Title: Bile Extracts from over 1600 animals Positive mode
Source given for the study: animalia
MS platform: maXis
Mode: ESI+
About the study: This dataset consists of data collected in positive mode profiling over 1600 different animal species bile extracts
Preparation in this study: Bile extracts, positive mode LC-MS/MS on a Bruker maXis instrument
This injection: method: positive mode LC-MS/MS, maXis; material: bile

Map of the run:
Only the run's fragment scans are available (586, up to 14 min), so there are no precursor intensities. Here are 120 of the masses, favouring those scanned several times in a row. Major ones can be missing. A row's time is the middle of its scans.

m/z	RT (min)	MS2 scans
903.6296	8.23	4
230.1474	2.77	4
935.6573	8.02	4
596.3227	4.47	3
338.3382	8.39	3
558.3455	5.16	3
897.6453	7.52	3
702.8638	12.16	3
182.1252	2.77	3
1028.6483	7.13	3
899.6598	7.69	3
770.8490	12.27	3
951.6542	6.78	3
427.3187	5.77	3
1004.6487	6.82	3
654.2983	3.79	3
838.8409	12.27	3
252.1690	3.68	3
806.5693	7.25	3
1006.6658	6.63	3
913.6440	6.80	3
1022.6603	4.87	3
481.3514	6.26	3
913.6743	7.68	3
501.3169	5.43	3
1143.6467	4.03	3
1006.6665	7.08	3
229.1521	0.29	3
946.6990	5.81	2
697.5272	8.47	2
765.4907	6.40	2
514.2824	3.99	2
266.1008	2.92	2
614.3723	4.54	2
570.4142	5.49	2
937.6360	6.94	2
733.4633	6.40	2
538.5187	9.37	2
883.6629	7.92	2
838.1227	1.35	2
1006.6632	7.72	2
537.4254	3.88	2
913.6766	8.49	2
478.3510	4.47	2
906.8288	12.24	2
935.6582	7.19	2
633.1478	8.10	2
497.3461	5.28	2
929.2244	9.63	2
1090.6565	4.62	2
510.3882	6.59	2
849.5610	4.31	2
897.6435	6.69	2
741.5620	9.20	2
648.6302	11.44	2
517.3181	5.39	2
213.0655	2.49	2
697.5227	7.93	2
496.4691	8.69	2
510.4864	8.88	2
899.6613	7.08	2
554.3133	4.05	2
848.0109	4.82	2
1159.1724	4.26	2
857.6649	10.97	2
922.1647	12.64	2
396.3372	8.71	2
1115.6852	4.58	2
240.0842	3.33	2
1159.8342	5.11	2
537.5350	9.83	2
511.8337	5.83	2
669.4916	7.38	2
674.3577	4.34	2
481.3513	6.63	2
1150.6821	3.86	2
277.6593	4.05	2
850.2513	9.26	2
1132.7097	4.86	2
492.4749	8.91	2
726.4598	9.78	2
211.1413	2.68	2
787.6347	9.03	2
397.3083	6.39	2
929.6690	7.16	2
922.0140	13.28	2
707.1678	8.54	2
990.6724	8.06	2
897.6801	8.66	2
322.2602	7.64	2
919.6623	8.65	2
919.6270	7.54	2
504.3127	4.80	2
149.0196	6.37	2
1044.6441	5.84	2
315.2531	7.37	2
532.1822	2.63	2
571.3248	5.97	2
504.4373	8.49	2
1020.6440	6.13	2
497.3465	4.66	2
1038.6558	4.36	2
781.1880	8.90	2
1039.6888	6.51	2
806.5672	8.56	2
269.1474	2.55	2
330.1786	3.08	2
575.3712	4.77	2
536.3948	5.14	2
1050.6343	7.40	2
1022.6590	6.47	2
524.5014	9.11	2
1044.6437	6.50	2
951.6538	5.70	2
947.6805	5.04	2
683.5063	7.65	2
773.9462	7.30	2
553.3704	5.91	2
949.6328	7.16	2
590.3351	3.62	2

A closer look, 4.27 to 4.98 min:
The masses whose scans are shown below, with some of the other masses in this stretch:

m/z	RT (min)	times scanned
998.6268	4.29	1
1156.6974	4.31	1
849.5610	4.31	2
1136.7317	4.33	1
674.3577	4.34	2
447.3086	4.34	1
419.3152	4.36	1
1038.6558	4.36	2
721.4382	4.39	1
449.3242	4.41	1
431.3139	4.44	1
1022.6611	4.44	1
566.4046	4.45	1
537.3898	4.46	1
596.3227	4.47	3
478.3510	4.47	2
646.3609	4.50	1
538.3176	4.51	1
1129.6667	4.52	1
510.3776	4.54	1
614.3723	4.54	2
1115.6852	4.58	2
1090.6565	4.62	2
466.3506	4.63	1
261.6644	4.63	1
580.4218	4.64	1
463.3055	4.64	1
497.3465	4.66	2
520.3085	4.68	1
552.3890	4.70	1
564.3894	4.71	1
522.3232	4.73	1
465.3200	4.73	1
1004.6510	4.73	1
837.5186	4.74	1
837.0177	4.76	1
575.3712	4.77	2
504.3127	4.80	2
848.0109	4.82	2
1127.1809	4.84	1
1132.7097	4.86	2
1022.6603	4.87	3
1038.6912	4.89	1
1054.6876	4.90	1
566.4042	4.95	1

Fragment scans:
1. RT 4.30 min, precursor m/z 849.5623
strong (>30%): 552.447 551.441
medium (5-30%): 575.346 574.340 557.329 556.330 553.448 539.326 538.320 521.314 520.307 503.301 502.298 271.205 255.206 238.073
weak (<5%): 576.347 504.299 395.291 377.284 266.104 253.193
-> The ion is C48H81O12+. This scan alone may not settle the call. Confidence 0.94.
Assigned peaks:
m/z 271.205 C19H27O+
m/z 395.291 C27H39O2+
m/z 521.314 C29H45O8+
m/z 551.441 C37H59O3+
m/z 557.329 C29H49O10+

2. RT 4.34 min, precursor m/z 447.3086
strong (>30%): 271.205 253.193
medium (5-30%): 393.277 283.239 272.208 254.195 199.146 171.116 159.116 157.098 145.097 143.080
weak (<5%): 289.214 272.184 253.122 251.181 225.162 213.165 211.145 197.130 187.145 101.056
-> The ion is C27H43O5+. Confidence 0.96. Likely class: Steroids and steroid derivatives.
Assigned peaks:
m/z 159.116 C12H15+
m/z 171.116 C13H15+
m/z 199.146 C15H19+
m/z 213.165 C16H21+
m/z 225.162 C17H21+
m/z 271.205 C19H27O+ (C8H16O4 lost)
m/z 283.239 C21H31+ (C6H12O5 lost)
m/z 289.214 C19H29O2+ (C8H14O3 lost)
m/z 393.277 C27H37O2+ (3 H2O lost)

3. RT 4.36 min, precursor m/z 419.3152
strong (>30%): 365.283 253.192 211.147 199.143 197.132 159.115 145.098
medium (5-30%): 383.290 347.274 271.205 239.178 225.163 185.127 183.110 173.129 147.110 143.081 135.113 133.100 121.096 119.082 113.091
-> The ion is C26H43O4+. Some main peaks are unassigned, so the spectrum may be mixed.

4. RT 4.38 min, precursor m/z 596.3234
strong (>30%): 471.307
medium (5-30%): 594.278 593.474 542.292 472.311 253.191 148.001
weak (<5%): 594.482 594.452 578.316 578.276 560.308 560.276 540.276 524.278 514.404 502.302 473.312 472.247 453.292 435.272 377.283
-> Likely formula C29H51NO8S ([M+Na]+, ion C29H51NNaO8S+). Confidence 0.95. Likely class: Steroids and steroid derivatives.
Assigned peaks:
m/z 148.001 C5H3NNaO3+
Possible structures for C29H51NO8S [M+Na]+ (probability):
CC(CCC(O)C(C)C1C(O)CC2C3C(O)CC4CC(O)CCC4(C)C3CCC21C)C(=O)NCCS(=O)(=O)O (in silico): 0.07
CC(CCC(O)C(C)C1CCC2C3C(O)CC4CC(O)CCC4(C)C3CC(O)C12C)C(=O)NCCS(=O)(=O)O (in silico): 0.04
CC(CCCC(C)C1CC(O)C2C3CC(O)C4(O)CC(O)CCC4(C)C3CCC12C)C(=O)NCCS(=O)(=O)O: 0.04
none of these: 0.85

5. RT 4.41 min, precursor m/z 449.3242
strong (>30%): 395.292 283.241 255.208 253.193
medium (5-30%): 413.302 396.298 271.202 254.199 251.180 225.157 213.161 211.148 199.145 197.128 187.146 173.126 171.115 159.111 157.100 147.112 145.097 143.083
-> The ion is C27H45O5+. This scan alone may not settle the call. Some main peaks are unassigned, so the spectrum may be mixed.

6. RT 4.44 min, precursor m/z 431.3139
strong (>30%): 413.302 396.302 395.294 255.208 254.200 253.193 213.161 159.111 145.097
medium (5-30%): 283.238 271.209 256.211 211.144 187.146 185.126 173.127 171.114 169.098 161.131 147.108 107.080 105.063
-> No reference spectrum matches. No confident formula. Mass differences fit H2O to 413.302, 2 H2O to 395.294. Low-mass fragments fit 107.080 C3H11N2O2+.

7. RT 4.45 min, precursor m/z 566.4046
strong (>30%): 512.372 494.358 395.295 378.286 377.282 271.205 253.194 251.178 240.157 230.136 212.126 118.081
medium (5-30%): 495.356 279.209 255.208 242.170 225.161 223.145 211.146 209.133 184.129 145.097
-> Likely formula C32H55NO7 ([M+H]+, ion C32H56NO7+). Confidence 0.95. Likely class: Steroids and steroid derivatives.
Assigned peaks:
m/z 209.133 C16H17+
m/z 211.146 C16H19+
m/z 212.126 C11H18NO3+
m/z 240.157 C13H22NO3+
m/z 251.178 C19H23+
m/z 255.208 C19H27+
m/z 271.205 C19H27O+
m/z 279.209 C21H27+
m/z 512.372 C32H50NO4+ (3 H2O lost)

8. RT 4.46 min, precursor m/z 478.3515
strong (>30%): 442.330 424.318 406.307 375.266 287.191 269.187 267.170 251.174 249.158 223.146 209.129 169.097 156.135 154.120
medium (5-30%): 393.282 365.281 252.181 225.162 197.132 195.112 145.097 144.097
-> Tentative composition C28H48NO5+. Some main peaks are unassigned, so the spectrum may be mixed.

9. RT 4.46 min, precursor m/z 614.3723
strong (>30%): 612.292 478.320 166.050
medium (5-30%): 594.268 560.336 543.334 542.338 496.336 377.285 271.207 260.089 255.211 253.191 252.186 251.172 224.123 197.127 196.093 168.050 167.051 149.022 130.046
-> Likely formula C32H53NO10 ([M+H]+, ion C32H54NO10+). The selected precursor is its M+2 isotope peak. Confidence 0.71.

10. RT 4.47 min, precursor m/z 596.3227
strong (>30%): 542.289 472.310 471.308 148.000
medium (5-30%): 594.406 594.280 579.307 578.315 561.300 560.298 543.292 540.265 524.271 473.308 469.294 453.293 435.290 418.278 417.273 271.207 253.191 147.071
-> Likely formula C29H51NO8S ([M+Na]+, ion C29H51NNaO8S+). Confidence 0.91. Likely class: Steroids and steroid derivatives.
Assigned peaks:
m/z 148.000 C5H3NNaO3+
m/z 578.315 C29H49NNaO7S+ (H2O lost)

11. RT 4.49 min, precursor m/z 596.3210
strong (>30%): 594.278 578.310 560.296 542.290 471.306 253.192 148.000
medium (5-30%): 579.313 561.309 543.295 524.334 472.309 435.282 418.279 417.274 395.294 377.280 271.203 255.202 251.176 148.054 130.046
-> Likely formula C29H51NO8S ([M+Na]+, ion C29H51NNaO8S+). Confidence 0.92. Likely class: Steroids and steroid derivatives.
Assigned peaks:
m/z 148.000 C5H3NNaO3+
m/z 524.334 C27H51NNaO5S+ (C2O3 lost)
m/z 578.310 C29H49NNaO7S+ (H2O lost)

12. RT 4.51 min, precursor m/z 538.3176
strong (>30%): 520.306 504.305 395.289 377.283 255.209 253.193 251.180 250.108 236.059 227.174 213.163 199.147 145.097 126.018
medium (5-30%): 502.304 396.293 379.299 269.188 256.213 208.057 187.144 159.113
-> The ion is C29H48NO6S+. Confidence 0.95.
Assigned peaks:
m/z 126.018 C5H4NO3+
m/z 199.147 C15H19+
m/z 213.163 C16H21+
m/z 236.059 C8H14NO5S+
m/z 251.180 C19H23+
m/z 255.209 C19H27+
m/z 269.188 C19H25O+
m/z 520.306 C29H46NO5S+ (H2O lost)

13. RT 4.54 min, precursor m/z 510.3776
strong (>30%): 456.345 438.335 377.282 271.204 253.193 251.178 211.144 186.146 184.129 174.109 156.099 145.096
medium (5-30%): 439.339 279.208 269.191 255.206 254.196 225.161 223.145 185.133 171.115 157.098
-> The ion is C29H52NO6+. Another ion of the same compound would help confirm this.

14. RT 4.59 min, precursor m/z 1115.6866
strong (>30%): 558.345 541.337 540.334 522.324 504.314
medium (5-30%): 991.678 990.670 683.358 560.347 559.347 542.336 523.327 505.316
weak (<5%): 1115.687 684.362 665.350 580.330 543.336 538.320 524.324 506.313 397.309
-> Tentative composition C58H103N2O14S2+. Some main peaks are unassigned, so the spectrum may be mixed.

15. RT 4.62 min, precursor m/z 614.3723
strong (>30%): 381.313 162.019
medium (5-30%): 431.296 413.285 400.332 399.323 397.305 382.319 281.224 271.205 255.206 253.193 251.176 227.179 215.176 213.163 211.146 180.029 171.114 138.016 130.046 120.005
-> Likely formula C32H53NO10 ([M+H]+, ion C32H54NO10+). Confidence 0.78. Likely class: Steroids and steroid derivatives. The selected precursor is its M+2 isotope peak.

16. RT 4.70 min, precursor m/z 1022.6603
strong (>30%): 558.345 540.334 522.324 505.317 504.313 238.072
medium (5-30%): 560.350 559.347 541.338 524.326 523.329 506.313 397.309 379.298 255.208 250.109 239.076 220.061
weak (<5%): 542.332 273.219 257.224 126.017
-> Tentative composition C56H93N3NaO12+. Another ion of the same compound would help confirm this. Some main peaks are unassigned, so the spectrum may be mixed.

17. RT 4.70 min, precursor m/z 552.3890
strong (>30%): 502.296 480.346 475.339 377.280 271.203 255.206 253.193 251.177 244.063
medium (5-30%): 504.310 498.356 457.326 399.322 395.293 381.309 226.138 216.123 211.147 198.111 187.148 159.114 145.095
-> Tentative composition C31H54NO7+. Confidence 0.56.
Assigned peaks:
m/z 187.148 C14H19+
m/z 198.111 C10H16NO3+
m/z 211.147 C16H19+
m/z 216.123 C10H18NO4+
m/z 251.177 C19H23+
m/z 271.203 C19H27O+
m/z 399.322 C27H43O2+ (C4H11NO5 lost)
m/z 457.326 C29H45O4+
m/z 475.339 C29H47O5+ (C2H7NO2 lost)
m/z 480.346 C31H46NO3+
m/z 498.356 C31H48NO4+ (3 H2O lost)

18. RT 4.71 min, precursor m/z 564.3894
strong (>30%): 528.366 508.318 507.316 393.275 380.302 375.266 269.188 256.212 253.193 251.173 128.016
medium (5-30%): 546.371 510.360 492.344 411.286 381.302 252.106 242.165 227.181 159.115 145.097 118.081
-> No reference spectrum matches. No confident formula. Mass differences fit 2 H2O to 528.366, 3 H2O to 510.360.

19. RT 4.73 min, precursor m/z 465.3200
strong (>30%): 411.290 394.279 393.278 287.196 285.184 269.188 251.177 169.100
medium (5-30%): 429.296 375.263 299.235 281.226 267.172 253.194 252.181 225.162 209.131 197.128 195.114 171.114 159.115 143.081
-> Tentative composition C27H45O6+. Another ion of the same compound would help confirm this. Some main peaks are unassigned, so the spectrum may be mixed.

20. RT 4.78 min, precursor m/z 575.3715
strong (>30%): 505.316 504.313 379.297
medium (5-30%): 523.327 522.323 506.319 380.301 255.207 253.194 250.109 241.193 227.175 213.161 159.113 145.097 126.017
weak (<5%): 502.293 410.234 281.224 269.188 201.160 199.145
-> Likely formula C29H51NO7S ([M+NH4]+, ion C29H55N2O7S+). Confidence 0.97. Likely class: Steroids and steroid derivatives.
Assigned peaks:
m/z 126.017 C5H4NO3+
m/z 145.097 C6H13N2O2+
m/z 159.113 C7H15N2O2+
m/z 199.145 C10H19N2O2+
m/z 213.161 C11H21N2O2+
m/z 227.175 C12H23N2O2+
m/z 241.193 C18H25+
m/z 255.207 C14H27N2O2+
m/z 504.313 C29H46NO4S+
m/z 522.323 C29H48NO5S+ (2 H2O + NH3 lost)
Possible structures for C29H51NO7S [M+NH4]+ (probability):
CC(CCCC(C)C1CCC2C3C(O)CC4CC(O)CCC4(C)C3CC(O)C12C)C(=O)NCCS(=O)(=O)O: 0.47
none of these: 0.53

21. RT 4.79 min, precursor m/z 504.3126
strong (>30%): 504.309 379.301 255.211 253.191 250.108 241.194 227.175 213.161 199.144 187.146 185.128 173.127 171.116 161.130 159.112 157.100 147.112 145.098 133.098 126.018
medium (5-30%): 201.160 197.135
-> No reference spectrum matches. No confident formula. Low-mass fragments fit 147.112 C6H15N2O2+.

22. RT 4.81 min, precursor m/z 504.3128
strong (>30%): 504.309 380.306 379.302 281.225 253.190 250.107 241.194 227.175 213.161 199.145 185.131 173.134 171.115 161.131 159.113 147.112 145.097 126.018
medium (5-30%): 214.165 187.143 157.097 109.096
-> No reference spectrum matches. No confident formula. Low-mass fragments fit 147.112 C6H15N2O2+, 126.018 C5H4NO3+.

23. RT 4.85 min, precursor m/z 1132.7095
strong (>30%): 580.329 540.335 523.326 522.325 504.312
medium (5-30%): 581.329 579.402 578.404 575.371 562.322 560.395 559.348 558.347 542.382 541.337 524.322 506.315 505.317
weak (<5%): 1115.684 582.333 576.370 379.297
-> The ion is C58H106N3O14S2+. Another ion of the same compound would help confirm this. Some main peaks are unassigned, so the spectrum may be mixed.

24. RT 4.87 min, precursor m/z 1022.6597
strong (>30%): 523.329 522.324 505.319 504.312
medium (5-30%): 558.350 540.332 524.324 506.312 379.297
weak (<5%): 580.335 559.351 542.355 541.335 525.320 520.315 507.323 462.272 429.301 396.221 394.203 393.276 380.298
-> Tentative composition C56H93N3NaO12+. Another ion of the same compound would help confirm this. Confidence 0.56.

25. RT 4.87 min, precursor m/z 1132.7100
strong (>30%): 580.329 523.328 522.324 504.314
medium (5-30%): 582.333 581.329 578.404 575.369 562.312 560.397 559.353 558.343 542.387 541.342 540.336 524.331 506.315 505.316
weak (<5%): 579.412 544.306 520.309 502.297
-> The ion is C58H106N3O14S2+. Another ion of the same compound would help confirm this. Some main peaks are unassigned, so the spectrum may be mixed.

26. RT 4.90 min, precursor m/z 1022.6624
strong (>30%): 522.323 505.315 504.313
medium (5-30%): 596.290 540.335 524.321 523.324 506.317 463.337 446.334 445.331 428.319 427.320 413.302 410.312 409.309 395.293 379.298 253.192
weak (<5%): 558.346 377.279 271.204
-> Tentative composition C56H93N3NaO12+. Another ion of the same compound would help confirm this. Confidence 0.64.

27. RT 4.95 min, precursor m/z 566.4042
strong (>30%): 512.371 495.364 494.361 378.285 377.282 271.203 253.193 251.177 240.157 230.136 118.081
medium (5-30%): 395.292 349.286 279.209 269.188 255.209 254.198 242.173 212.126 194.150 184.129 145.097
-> Likely formula C32H55NO7 ([M+H]+, ion C32H56NO7+). Confidence 0.96.
Assigned peaks:
m/z 212.126 C11H18NO3+
m/z 230.136 C11H20NO4+
m/z 240.157 C13H22NO3+
m/z 242.173 C13H24NO3+
m/z 251.177 C19H23+
m/z 255.209 C19H27+
m/z 269.188 C19H25O+
m/z 271.203 C19H27O+
m/z 279.209 C21H27+
m/z 494.361 C32H48NO3+
m/z 512.371 C32H50NO4+ (3 H2O lost)

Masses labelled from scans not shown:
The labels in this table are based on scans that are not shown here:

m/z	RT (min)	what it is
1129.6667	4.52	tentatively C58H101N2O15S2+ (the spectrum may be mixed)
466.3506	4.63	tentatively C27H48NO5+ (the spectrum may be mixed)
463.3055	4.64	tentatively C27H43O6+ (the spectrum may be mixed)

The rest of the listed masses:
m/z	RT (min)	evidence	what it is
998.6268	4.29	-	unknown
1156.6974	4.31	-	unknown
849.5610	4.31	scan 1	probably C48H81O12+
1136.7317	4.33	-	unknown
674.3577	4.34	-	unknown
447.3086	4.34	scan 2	C27H43O5+
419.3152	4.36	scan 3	probably C26H43O4+ (the spectrum may be mixed)
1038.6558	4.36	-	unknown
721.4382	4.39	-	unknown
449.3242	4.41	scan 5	probably C27H45O5+ (the spectrum may be mixed)
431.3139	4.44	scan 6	unknown
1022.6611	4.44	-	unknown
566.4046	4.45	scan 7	probably C32H55NO7 [M+H]+
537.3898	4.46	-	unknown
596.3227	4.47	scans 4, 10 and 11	probably C29H51NO8S [M+Na]+
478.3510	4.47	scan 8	tentatively C28H48NO5+ (the spectrum may be mixed)
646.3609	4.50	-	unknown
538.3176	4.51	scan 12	C29H48NO6S+
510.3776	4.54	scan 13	probably C29H52NO6+
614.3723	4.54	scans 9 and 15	perhaps an isotope peak of C32H54NO10+
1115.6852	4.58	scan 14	tentatively C58H103N2O14S2+ (the spectrum may be mixed)
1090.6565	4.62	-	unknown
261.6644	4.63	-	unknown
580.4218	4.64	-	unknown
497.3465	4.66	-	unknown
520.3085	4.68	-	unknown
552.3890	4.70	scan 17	tentatively C31H54NO7+
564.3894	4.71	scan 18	unknown
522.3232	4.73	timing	probably [M+H-2H2O]+ of the molecule that gives 575.3712 (C29H51NO7S)
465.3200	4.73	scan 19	tentatively C27H45O6+ (the spectrum may be mixed)
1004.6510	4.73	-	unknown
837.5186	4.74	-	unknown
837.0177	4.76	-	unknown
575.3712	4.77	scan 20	probably C29H51NO7S [M+NH4]+
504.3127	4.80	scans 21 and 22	unknown
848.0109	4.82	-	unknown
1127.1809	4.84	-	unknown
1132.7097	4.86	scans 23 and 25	probably C58H106N3O14S2+ (the spectrum may be mixed)
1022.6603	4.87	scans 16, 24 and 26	tentatively C56H93N3NaO12+ (the spectrum may be mixed)
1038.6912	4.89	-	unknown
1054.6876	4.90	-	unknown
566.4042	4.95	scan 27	probably C32H55NO7 [M+H]+

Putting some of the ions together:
- At 4.77 min, 2 masses probably come from one molecule, C29H51NO7S: 575.3712 [M+NH4]+ and 522.3232 [M+H-2H2O]+.